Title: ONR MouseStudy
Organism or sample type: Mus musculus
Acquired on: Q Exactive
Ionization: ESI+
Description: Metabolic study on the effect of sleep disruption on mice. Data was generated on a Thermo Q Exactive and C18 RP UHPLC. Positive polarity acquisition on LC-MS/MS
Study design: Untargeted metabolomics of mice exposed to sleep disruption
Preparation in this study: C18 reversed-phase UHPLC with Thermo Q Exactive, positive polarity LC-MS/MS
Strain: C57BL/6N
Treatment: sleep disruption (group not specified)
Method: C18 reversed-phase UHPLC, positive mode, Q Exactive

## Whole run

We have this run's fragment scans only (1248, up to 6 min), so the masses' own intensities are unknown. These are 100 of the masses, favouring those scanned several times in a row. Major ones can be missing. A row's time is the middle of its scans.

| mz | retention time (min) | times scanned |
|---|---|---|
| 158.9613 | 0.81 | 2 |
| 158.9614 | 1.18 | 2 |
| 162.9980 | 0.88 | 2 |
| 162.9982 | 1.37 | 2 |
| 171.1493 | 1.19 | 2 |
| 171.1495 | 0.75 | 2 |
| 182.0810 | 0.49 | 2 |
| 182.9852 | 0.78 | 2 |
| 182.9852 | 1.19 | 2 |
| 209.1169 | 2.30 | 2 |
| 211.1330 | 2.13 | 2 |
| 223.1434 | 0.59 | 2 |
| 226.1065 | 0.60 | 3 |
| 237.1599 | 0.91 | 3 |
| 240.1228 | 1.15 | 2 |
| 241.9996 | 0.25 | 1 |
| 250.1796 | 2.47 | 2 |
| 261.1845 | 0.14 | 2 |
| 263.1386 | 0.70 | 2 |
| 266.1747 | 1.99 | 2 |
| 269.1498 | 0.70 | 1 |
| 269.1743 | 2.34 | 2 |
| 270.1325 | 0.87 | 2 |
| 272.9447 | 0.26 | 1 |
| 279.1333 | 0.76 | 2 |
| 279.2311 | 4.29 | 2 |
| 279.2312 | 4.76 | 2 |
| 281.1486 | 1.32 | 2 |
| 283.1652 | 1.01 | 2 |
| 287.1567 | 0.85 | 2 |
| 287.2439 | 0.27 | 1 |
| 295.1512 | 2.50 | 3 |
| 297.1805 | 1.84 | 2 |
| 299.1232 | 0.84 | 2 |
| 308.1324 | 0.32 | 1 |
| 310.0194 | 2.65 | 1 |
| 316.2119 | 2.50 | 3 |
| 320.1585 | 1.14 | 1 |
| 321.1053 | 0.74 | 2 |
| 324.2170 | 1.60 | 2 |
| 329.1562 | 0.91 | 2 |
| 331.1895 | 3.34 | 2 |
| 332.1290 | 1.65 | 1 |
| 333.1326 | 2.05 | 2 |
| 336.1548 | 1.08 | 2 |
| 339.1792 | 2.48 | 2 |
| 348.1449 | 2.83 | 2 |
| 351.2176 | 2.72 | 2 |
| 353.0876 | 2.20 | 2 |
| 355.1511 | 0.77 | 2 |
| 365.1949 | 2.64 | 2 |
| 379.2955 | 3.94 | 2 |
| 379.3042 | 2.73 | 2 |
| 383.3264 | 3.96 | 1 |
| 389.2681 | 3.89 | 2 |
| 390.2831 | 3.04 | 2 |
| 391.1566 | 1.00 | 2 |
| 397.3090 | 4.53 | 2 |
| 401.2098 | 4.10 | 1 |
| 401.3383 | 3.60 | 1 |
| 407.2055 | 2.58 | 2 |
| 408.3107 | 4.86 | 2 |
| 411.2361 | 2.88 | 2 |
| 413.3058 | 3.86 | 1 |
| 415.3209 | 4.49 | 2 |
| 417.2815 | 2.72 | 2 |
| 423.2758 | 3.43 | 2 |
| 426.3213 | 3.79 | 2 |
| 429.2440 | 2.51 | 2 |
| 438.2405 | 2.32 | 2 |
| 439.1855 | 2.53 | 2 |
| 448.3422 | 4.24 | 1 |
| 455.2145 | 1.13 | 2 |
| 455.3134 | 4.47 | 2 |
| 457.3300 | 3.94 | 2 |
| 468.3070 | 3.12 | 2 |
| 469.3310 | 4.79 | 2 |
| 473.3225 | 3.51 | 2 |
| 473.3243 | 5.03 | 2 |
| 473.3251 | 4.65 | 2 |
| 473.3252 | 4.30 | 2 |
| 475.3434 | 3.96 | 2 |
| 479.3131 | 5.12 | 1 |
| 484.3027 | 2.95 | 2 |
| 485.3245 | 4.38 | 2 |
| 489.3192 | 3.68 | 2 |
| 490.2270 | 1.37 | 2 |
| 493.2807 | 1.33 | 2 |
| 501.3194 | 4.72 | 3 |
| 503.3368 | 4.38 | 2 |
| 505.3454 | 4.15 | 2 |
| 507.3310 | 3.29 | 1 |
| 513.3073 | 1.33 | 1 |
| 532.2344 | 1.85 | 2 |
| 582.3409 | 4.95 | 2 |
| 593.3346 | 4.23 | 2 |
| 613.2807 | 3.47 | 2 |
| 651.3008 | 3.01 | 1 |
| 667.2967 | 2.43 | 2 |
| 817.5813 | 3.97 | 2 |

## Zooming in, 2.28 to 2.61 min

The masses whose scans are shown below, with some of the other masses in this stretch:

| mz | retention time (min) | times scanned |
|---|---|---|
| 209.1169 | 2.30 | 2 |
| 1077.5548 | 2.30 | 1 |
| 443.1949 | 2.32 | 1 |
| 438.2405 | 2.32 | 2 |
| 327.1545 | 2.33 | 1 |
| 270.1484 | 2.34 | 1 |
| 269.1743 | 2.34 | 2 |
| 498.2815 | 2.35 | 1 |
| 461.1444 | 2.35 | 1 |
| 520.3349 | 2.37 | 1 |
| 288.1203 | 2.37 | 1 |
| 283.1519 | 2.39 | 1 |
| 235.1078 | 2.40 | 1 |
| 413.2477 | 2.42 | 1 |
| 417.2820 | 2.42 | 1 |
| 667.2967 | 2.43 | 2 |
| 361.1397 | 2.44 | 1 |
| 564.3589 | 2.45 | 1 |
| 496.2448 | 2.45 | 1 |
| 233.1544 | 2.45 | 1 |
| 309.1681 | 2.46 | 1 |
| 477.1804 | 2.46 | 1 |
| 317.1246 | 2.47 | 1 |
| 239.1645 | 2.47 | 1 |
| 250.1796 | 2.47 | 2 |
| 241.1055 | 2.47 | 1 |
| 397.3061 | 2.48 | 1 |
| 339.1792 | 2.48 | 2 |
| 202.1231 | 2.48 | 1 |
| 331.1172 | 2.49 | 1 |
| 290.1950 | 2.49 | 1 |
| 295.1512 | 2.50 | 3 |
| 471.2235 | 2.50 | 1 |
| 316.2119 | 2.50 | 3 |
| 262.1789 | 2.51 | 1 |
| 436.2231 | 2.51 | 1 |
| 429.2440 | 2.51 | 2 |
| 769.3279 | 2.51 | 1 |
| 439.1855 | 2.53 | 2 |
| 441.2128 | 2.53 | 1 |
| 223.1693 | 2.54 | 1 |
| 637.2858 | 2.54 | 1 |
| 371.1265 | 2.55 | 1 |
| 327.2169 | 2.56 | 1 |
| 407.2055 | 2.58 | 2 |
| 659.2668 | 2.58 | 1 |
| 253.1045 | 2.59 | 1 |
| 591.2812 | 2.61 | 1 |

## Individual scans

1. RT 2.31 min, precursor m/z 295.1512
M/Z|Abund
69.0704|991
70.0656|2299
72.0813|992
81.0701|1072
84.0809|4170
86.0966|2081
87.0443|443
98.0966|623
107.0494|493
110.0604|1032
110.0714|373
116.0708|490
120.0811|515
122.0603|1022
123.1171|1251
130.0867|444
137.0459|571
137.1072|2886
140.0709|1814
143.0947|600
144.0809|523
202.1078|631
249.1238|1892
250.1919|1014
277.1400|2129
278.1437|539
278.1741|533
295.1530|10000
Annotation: Tentative formulas, best first: C12H19N6O3+, score 0.70; C11H23N2O7+, score 0.09. If right, neutral C12H18N6O3, [M+H]+. If C12H19N6O3+: assigned product ions: 277.1400 C12H17N6O2+, 202.1078 C10H12N5+, 140.0709 C7H10NO2+, 137.1072 C8H13N2+, 137.0459 C5H5N4O+, 130.0867 C6H12NO2+, 122.0603 C7H8NO+, 120.0811 C8H10N+, 116.0708 C5H10NO2+, 110.0714 C5H8N3+, 110.0604 C6H8NO+, 107.0494 C7H7O+, 98.0966 C6H12N+, 87.0443 C4H7O2+, 86.0966 C5H12N+, 84.0809 C5H10N+, 81.0701 C6H9+, 72.0813 C4H10N+, 70.0656 C4H8N+, 69.0704 C5H9+. Losses from the precursor: H2O to 277.1400.

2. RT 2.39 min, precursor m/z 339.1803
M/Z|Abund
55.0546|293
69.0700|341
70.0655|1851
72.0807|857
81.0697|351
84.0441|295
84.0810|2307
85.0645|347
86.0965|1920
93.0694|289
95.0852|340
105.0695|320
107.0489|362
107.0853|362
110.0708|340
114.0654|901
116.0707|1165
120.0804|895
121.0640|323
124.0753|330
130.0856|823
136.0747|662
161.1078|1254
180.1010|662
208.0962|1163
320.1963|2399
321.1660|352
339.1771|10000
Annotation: By mass alone: 120.0804 C8H10N+, 116.0707 C5H10NO2+, 114.0654 C4H8N3O+, 110.0708 C5H8N3+, 107.0853 C8H11+, 105.0695 C8H9+, 95.0852 C7H11+, 93.0694 C7H9+, 86.0965 C5H12N+, 84.0810 C5H10N+, 84.0441 C4H6NO+, 81.0697 C6H9+, 72.0807 C4H10N+, 70.0655 C4H8N+, 69.0700 C5H9+, 55.0546 C4H7+.

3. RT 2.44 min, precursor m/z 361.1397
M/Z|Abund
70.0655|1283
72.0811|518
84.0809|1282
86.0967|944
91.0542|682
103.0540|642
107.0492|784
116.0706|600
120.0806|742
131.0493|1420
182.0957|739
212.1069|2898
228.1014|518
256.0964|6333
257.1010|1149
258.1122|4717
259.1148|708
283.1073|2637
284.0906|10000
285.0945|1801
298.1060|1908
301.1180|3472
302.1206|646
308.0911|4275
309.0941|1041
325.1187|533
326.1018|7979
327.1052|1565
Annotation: Tentative composition C18H21N2O6+. This spectrum alone may not be enough to confirm it.
Fragment ions:
70.0655 C4H8N+
72.0811 C4H10N+
84.0809 C5H10N+
86.0967 C5H12N+
91.0542 C7H7+
103.0540 C8H7+
107.0492 C7H7O+
116.0706 C5H10NO2+
120.0806 C8H10N+
131.0493 C9H7O+
182.0957 C13H12N+
212.1069 C14H14NO+
228.1014 C14H14NO2+
256.0964 C15H14NO3+
258.1122 C15H16NO3+
283.1073 C16H15N2O3+ (C2H6O3 lost)
284.0906 C16H14NO4+ (C2H7NO2 lost)
298.1060 C17H16NO4+ (CH5NO2 lost)
301.1180 C16H17N2O4+ (C2H4O2 lost)
308.0911 C18H14NO4+ (2 H2O + NH3 lost)
325.1187 C18H17N2O4+ (2 H2O lost)
326.1018 C18H16NO5+ (H2O + NH3 lost)

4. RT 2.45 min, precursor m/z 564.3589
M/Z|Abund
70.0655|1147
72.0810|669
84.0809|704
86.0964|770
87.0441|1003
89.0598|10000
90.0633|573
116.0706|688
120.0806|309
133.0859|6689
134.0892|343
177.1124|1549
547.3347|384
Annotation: The ion is C24H54NO13+. Class: Organooxygen compounds.
Fragment ions:
87.0441 C4H7O2+
89.0598 C4H9O2+
133.0859 C6H13O3+
177.1124 C8H17O4+

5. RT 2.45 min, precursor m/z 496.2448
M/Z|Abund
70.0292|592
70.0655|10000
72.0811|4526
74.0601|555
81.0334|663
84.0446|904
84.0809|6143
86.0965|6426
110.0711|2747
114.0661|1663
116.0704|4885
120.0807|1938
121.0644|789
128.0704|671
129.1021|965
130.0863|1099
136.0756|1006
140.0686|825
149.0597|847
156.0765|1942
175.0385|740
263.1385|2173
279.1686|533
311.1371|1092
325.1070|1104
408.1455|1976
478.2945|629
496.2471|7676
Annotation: Tentative composition C27H34N3O6+.
Structure candidates for C27H33N3O6 [M+H]+, most likely first:
9% COc1c2ccc(c1OC)Oc1cc(ccc1O)C=CC(=O)NCCCNCCCCNC(=O)C=C2
5% COc1cc2cc(OC)c1C=CC(=O)NCCCCNCCCNC(=O)C=Cc1ccc(O)c(c1)O2
4% COc1cc2ccc1Oc1cc(cc(OC)c1O)C=CC(=O)NCCCCNCCCNC(=O)C=C2 (in silico)
82% other
Fragment ions:
70.0292 C3H4NO+
70.0655 C4H8N+
72.0811 C4H10N+
74.0601 C3H8NO+
81.0334 C5H5O+
84.0446 C4H6NO+
84.0809 C5H10N+
86.0965 C5H12N+
110.0711 C5H8N3+
114.0661 C4H8N3O+
116.0704 C5H10NO2+
120.0807 C8H10N+
121.0644 C8H9O+
128.0704 C6H10NO2+
129.1021 C6H13N2O+
130.0863 C6H12NO2+
136.0756 C8H10NO+
149.0597 C9H9O2+
156.0765 C6H10N3O2+
175.0385 C10H7O3+
263.1385 C14H19N2O3+
279.1686 C15H23N2O3+
325.1070 C19H17O5+
408.1455 C23H22NO6+ (C4H12N2 lost)
496.2471 precursor

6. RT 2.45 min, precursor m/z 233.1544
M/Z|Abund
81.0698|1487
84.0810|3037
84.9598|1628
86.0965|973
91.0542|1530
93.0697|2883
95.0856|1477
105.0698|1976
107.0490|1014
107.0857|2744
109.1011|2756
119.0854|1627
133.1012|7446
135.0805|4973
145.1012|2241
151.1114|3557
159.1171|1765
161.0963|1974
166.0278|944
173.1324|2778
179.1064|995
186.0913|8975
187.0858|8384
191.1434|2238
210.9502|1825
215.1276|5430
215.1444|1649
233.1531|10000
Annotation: Losses from the precursor: H2O to 215.1444, C2H2O to 191.1434, C2H4O2 to 173.1324. By mass alone: 173.1324 C13H17+, 159.1171 C12H15+, 145.1012 C11H13+, 133.1012 C10H13+, 119.0854 C9H11+, 109.1011 C8H13+, 107.0857 C8H11+, 105.0698 C8H9+, 95.0856 C7H11+, 93.0697 C7H9+, 91.0542 C7H7+, 86.0965 C5H12N+, 84.0810 C5H10N+, 81.0698 C6H9+.

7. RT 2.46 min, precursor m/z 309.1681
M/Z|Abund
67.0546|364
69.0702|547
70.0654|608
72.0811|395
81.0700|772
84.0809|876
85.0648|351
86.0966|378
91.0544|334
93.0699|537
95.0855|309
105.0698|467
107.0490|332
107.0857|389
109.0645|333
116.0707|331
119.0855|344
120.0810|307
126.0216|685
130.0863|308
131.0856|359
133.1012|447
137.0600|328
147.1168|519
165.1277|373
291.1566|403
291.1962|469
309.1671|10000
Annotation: Losses from the precursor: H2O to 291.1566, C6H10O5 to 147.1168. By mass alone: 147.1168 C11H15+, 133.1012 C10H13+, 131.0856 C10H11+, 120.0810 C8H10N+, 119.0855 C9H11+, 116.0707 C5H10NO2+, 107.0857 C8H11+, 105.0698 C8H9+, 95.0855 C7H11+, 93.0699 C7H9+, 91.0544 C7H7+, 86.0966 C5H12N+, 84.0809 C5H10N+, 81.0700 C6H9+, 72.0811 C4H10N+, 70.0654 C4H8N+, 69.0702 C5H9+, 67.0546 C5H7+.

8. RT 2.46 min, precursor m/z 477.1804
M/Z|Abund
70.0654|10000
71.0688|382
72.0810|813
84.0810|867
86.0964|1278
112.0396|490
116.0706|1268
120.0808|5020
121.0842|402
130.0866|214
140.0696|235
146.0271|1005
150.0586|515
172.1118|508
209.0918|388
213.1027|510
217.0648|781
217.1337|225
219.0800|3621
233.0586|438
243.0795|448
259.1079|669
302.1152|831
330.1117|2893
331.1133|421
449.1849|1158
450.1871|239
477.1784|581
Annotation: Losses from the precursor: CO to 449.1849. By mass alone: 172.1118 C12H14N+, 120.0808 C8H10N+, 116.0706 C5H10NO2+, 86.0964 C5H12N+, 84.0810 C5H10N+, 72.0810 C4H10N+, 70.0654 C4H8N+.

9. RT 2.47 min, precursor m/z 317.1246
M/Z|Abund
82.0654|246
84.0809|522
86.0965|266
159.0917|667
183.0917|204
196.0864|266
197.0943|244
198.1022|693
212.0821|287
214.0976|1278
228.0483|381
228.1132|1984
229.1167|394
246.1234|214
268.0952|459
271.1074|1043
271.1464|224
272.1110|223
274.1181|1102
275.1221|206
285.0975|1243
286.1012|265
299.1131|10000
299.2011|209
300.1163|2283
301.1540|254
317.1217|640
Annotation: Likely formula C15H16N4O4 ([M+H]+, ion C15H17N4O4+). Class: Pteridines and derivatives.
Fragment ions:
84.0809 C5H10N+
159.0917 C10H11N2+
198.1022 C12H12N3+
214.0976 C12H12N3O+
228.1132 C13H14N3O+ (C2H3NO3 lost)
274.1181 C14H16N3O3+ (HNCO lost)
285.0975 C14H13N4O3+ (CH4O lost)
299.1131 C15H15N4O3+ (H2O lost)
317.1217 precursor

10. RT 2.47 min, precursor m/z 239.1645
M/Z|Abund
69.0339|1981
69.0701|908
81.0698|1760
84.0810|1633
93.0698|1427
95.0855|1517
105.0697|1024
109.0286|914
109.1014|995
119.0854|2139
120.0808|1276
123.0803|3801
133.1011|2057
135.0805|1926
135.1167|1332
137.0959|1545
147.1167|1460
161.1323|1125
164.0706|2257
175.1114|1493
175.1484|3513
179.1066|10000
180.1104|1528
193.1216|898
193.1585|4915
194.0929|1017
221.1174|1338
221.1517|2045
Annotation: Losses from the precursor: CH2O2 to 193.1585, CH2O2 + H2O to 175.1484. By mass alone: 161.1323 C12H17+, 147.1167 C11H15+, 135.1167 C10H15+, 133.1011 C10H13+, 119.0854 C9H11+, 109.1014 C8H13+, 105.0697 C8H9+, 95.0855 C7H11+, 93.0698 C7H9+, 81.0698 C6H9+, 69.0701 C5H9+.

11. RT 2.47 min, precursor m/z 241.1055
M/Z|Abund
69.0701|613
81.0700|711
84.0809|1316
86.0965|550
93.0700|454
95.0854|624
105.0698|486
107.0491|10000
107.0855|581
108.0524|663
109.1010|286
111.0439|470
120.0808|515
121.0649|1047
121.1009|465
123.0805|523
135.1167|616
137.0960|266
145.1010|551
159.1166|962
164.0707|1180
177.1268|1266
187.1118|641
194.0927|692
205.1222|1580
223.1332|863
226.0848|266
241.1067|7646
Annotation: By mass alone: 135.1167 C10H15+, 120.0808 C8H10N+, 107.0855 C8H11+, 95.0854 C7H11+, 86.0965 C5H12N+, 84.0809 C5H10N+, 81.0700 C6H9+, 69.0701 C5H9+.

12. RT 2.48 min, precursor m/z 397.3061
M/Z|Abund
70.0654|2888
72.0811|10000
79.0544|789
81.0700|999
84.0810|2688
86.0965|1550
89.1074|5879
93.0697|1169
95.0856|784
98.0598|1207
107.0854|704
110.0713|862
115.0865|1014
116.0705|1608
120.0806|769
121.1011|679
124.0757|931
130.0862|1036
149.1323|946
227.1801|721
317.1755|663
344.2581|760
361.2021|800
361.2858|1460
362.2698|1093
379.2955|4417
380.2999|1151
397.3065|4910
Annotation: Likely formula C22H40N2O4 ([M+H]+, ion C22H41N2O4+).
Fragment ions:
70.0654 C4H8N+
72.0811 C4H10N+
79.0544 C6H7+
81.0700 C6H9+
84.0810 C5H10N+
86.0965 C5H12N+
89.1074 C4H13N2+
93.0697 C7H9+
95.0856 C7H11+
98.0598 C5H8NO+
107.0854 C8H11+
115.0865 C5H11N2O+
116.0705 C5H10NO2+
120.0806 C8H10N+
124.0757 C7H10NO+
130.0862 C6H12NO2+
149.1323 C11H17+
344.2581 C22H34NO2+ (2 H2O + NH3 lost)
361.2858 C22H37N2O2+ (2 H2O lost)
362.2698 C22H36NO3+ (H2O + NH3 lost)
379.2955 C22H39N2O3+ (H2O lost)
397.3065 precursor

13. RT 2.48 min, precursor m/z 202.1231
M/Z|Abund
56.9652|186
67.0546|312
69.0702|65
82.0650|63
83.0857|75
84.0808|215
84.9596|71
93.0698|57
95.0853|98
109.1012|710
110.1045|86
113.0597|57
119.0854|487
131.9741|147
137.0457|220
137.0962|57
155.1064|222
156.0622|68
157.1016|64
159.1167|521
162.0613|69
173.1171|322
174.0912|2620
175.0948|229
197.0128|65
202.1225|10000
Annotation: The ion is C13H16NO+.
Fragment ions:
67.0546 C5H7+
84.0808 C5H10N+
109.1012 C8H13+ (C5H3NO lost)
119.0854 C9H11+ (C4H5NO lost)
159.1167 C12H15+ (HNCO lost)
174.0912 C11H12NO+ (C2H4 lost)
202.1225 precursor

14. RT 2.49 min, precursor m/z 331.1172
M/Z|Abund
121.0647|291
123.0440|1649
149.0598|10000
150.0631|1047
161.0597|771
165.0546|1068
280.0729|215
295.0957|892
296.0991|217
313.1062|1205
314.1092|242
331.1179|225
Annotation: Likely formula C18H18O6 ([M+H]+, ion C18H19O6+). Class: Furanoid lignans.
Structure candidates for C18H18O6 [M+H]+, most likely first:
13% 3,4-bis[(3,4-dihydroxyphenyl)methyl]oxolan-2-one, O=C1OCC(Cc2ccc(O)c(O)c2)C1Cc1ccc(O)c(O)c1
6% O=C1OCC(Cc2cc(O)cc(O)c2)C1Cc1cc(O)cc(O)c1 (in silico)
81% other
Fragment ions:
123.0440 C7H7O2+
149.0598 C9H9O2+
161.0597 C10H9O2+
165.0546 C9H9O3+
295.0957 C18H15O4+ (2 H2O lost)
313.1062 C18H17O5+ (H2O lost)
331.1179 precursor

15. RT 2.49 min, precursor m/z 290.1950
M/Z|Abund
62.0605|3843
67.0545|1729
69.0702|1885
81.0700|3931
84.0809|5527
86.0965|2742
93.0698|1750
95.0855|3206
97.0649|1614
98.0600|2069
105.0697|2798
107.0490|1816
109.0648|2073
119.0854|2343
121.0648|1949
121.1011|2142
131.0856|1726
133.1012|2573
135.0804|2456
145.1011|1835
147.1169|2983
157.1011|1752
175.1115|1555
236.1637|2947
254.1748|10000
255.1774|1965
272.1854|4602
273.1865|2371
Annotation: Likely formula C14H27NO5 ([M+H]+, ion C14H28NO5+).
Fragment ions:
62.0605 C2H8NO+
67.0545 C5H7+
69.0702 C5H9+
81.0700 C6H9+
84.0809 C5H10N+
86.0965 C5H12N+
93.0698 C7H9+
95.0855 C7H11+
97.0649 C6H9O+
98.0600 C5H8NO+
105.0697 C8H9+
107.0490 C7H7O+
109.0648 C7H9O+
119.0854 C9H11+
121.0648 C8H9O+
131.0856 C10H11+
133.1012 C10H13+
135.0804 C9H11O+
145.1011 C11H13+
147.1169 C11H15+
157.1011 C12H13+
175.1115 C12H15O+
236.1637 C14H22NO2+ (3 H2O lost)
254.1748 C14H24NO3+ (2 H2O lost)
272.1854 C14H26NO4+ (H2O lost)

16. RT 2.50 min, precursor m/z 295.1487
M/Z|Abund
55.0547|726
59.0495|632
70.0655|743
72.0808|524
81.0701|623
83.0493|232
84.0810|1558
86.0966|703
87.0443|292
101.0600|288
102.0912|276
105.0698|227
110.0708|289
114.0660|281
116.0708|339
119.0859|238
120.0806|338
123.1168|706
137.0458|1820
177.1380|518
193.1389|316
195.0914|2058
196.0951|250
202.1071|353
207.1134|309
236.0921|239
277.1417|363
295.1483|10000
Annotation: Tentative composition C11H23N2O7+. This spectrum alone may not be enough to confirm it.
Fragment ions:
55.0547 C4H7+
59.0495 C3H7O+
70.0655 C4H8N+
72.0808 C4H10N+
81.0701 C6H9+
83.0493 C5H7O+
84.0810 C5H10N+
86.0966 C5H12N+
87.0443 C4H7O2+
101.0600 C5H9O2+
102.0912 C5H12NO+
105.0698 C8H9+
116.0708 C5H10NO2+
119.0859 C9H11+
120.0806 C8H10N+
123.1168 C9H15+
202.1071 C9H16NO4+ (C2H7NO3 lost)
295.1483 precursor

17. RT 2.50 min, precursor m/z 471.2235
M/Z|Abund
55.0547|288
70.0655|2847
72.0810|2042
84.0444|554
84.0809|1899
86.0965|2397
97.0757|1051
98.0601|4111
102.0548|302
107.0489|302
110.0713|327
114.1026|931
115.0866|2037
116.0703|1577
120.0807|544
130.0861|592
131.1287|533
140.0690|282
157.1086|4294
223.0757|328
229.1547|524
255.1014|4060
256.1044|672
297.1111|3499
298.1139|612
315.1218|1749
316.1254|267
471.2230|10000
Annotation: Tentative formulas, best first: C24H31N4O6+, score 0.49. By mass alone: 131.1287 C5H15N4+, 120.0807 C8H10N+, 116.0703 C5H10NO2+, 115.0866 C5H11N2O+, 102.0548 C4H8NO2+, 97.0757 C5H9N2+, 86.0965 C5H12N+, 84.0809 C5H10N+, 84.0444 C4H6NO+, 72.0810 C4H10N+, 70.0655 C4H8N+, 55.0547 C4H7+.

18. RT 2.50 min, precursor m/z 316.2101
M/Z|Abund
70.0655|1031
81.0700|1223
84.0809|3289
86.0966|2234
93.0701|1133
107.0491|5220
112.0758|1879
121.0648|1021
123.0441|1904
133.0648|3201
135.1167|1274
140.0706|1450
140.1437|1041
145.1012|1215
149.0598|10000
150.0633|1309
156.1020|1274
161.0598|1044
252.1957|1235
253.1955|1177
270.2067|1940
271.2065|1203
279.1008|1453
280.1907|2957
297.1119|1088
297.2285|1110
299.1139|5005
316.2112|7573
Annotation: Tentative composition C16H30NO5+. This scan alone may not settle the call.
Fragment ions:
70.0655 C4H8N+
81.0700 C6H9+
84.0809 C5H10N+
86.0966 C5H12N+
93.0701 C7H9+
107.0491 C7H7O+
112.0758 C6H10NO+
121.0648 C8H9O+
123.0441 C7H7O2+
133.0648 C9H9O+
135.1167 C10H15+
140.0706 C7H10NO2+
140.1437 C9H18N+
145.1012 C11H13+
149.0598 C9H9O2+
156.1020 C8H14NO2+
161.0598 C10H9O2+
252.1957 C15H26NO2+ (CH2O2 + H2O lost)
270.2067 C15H28NO3+ (CH2O2 lost)
280.1907 C16H26NO3+ (2 H2O lost)
316.2112 precursor

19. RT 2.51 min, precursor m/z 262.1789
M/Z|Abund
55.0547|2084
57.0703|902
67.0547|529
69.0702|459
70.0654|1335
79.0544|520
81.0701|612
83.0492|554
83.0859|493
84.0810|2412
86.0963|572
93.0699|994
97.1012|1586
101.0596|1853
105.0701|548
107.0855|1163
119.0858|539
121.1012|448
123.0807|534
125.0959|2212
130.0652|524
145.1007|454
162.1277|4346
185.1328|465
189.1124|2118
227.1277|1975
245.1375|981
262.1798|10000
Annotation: Tentative formulas, best first: C16H24NO2+, score 0.29. By mass alone: 162.1277 C11H16N+, 145.1007 C11H13+, 130.0652 C9H8N+, 119.0858 C9H11+, 107.0855 C8H11+, 105.0701 C8H9+, 97.1012 C7H13+, 93.0699 C7H9+, 86.0963 C5H12N+, 84.0810 C5H10N+, 83.0859 C6H11+, 81.0701 C6H9+, 79.0544 C6H7+, 70.0654 C4H8N+, 69.0702 C5H9+, 67.0547 C5H7+, 57.0703 C4H9+, 55.0547 C4H7+.

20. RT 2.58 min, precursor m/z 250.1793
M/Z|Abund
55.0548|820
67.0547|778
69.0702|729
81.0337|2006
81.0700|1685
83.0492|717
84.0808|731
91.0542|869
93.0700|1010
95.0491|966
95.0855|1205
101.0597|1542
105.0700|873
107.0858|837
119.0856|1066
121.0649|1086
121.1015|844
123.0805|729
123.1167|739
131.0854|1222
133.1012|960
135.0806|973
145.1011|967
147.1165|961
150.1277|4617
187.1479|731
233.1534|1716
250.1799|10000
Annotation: Tentative composition C15H24NO2+.
Fragment ions:
55.0548 C4H7+
67.0547 C5H7+
69.0702 C5H9+
81.0337 C5H5O+
81.0700 C6H9+
83.0492 C5H7O+
91.0542 C7H7+
93.0700 C7H9+
95.0491 C6H7O+
95.0855 C7H11+
101.0597 C5H9O2+
105.0700 C8H9+
107.0858 C8H11+
119.0856 C9H11+
121.0649 C8H9O+
123.0805 C8H11O+
123.1167 C9H15+
131.0854 C10H11+
133.1012 C10H13+
135.0806 C9H11O+
145.1011 C11H13+
147.1165 C11H15+
150.1277 C10H16N+
187.1479 C14H19+ (CH5NO2 lost)
233.1534 C15H21O2+ (NH3 lost)
250.1799 precursor

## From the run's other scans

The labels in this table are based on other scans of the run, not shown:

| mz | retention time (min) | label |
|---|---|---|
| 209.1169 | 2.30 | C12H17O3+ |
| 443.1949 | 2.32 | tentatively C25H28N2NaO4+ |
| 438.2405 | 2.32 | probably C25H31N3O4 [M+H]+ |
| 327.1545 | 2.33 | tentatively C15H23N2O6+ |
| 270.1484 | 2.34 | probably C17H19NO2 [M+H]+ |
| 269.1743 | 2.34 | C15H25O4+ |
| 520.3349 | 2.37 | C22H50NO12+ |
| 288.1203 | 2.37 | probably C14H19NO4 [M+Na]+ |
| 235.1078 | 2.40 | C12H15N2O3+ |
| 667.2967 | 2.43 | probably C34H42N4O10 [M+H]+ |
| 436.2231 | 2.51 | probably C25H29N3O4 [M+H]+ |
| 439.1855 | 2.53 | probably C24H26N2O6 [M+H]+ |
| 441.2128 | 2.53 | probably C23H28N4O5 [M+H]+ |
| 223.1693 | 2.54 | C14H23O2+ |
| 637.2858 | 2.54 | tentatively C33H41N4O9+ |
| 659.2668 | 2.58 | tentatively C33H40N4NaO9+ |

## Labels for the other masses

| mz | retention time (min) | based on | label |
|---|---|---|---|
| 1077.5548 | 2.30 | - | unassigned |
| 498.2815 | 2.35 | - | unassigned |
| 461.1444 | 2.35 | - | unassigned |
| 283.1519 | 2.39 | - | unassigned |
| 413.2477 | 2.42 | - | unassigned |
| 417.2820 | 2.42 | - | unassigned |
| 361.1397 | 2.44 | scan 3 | tentatively C18H21N2O6+ |
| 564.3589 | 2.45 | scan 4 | C24H54NO13+ |
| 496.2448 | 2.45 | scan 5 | tentatively C27H34N3O6+ |
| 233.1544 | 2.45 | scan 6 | unassigned |
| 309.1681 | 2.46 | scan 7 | unassigned |
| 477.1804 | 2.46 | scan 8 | unassigned |
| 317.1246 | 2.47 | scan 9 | probably C15H16N4O4 [M+H]+ |
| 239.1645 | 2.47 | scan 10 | unassigned |
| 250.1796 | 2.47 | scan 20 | tentatively C15H24NO2+ |
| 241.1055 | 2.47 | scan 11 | unassigned |
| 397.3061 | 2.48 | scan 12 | probably C22H40N2O4 [M+H]+ |
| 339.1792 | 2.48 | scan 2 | unassigned |
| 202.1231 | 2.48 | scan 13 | C13H16NO+ |
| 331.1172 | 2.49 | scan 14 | probably C18H18O6 [M+H]+ |
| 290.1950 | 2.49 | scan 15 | probably C14H27NO5 [M+H]+ |
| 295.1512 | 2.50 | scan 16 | tentatively C11H23N2O7+ |
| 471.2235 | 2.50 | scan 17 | unassigned |
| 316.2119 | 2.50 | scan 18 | tentatively C16H30NO5+ |
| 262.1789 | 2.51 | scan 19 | unassigned |
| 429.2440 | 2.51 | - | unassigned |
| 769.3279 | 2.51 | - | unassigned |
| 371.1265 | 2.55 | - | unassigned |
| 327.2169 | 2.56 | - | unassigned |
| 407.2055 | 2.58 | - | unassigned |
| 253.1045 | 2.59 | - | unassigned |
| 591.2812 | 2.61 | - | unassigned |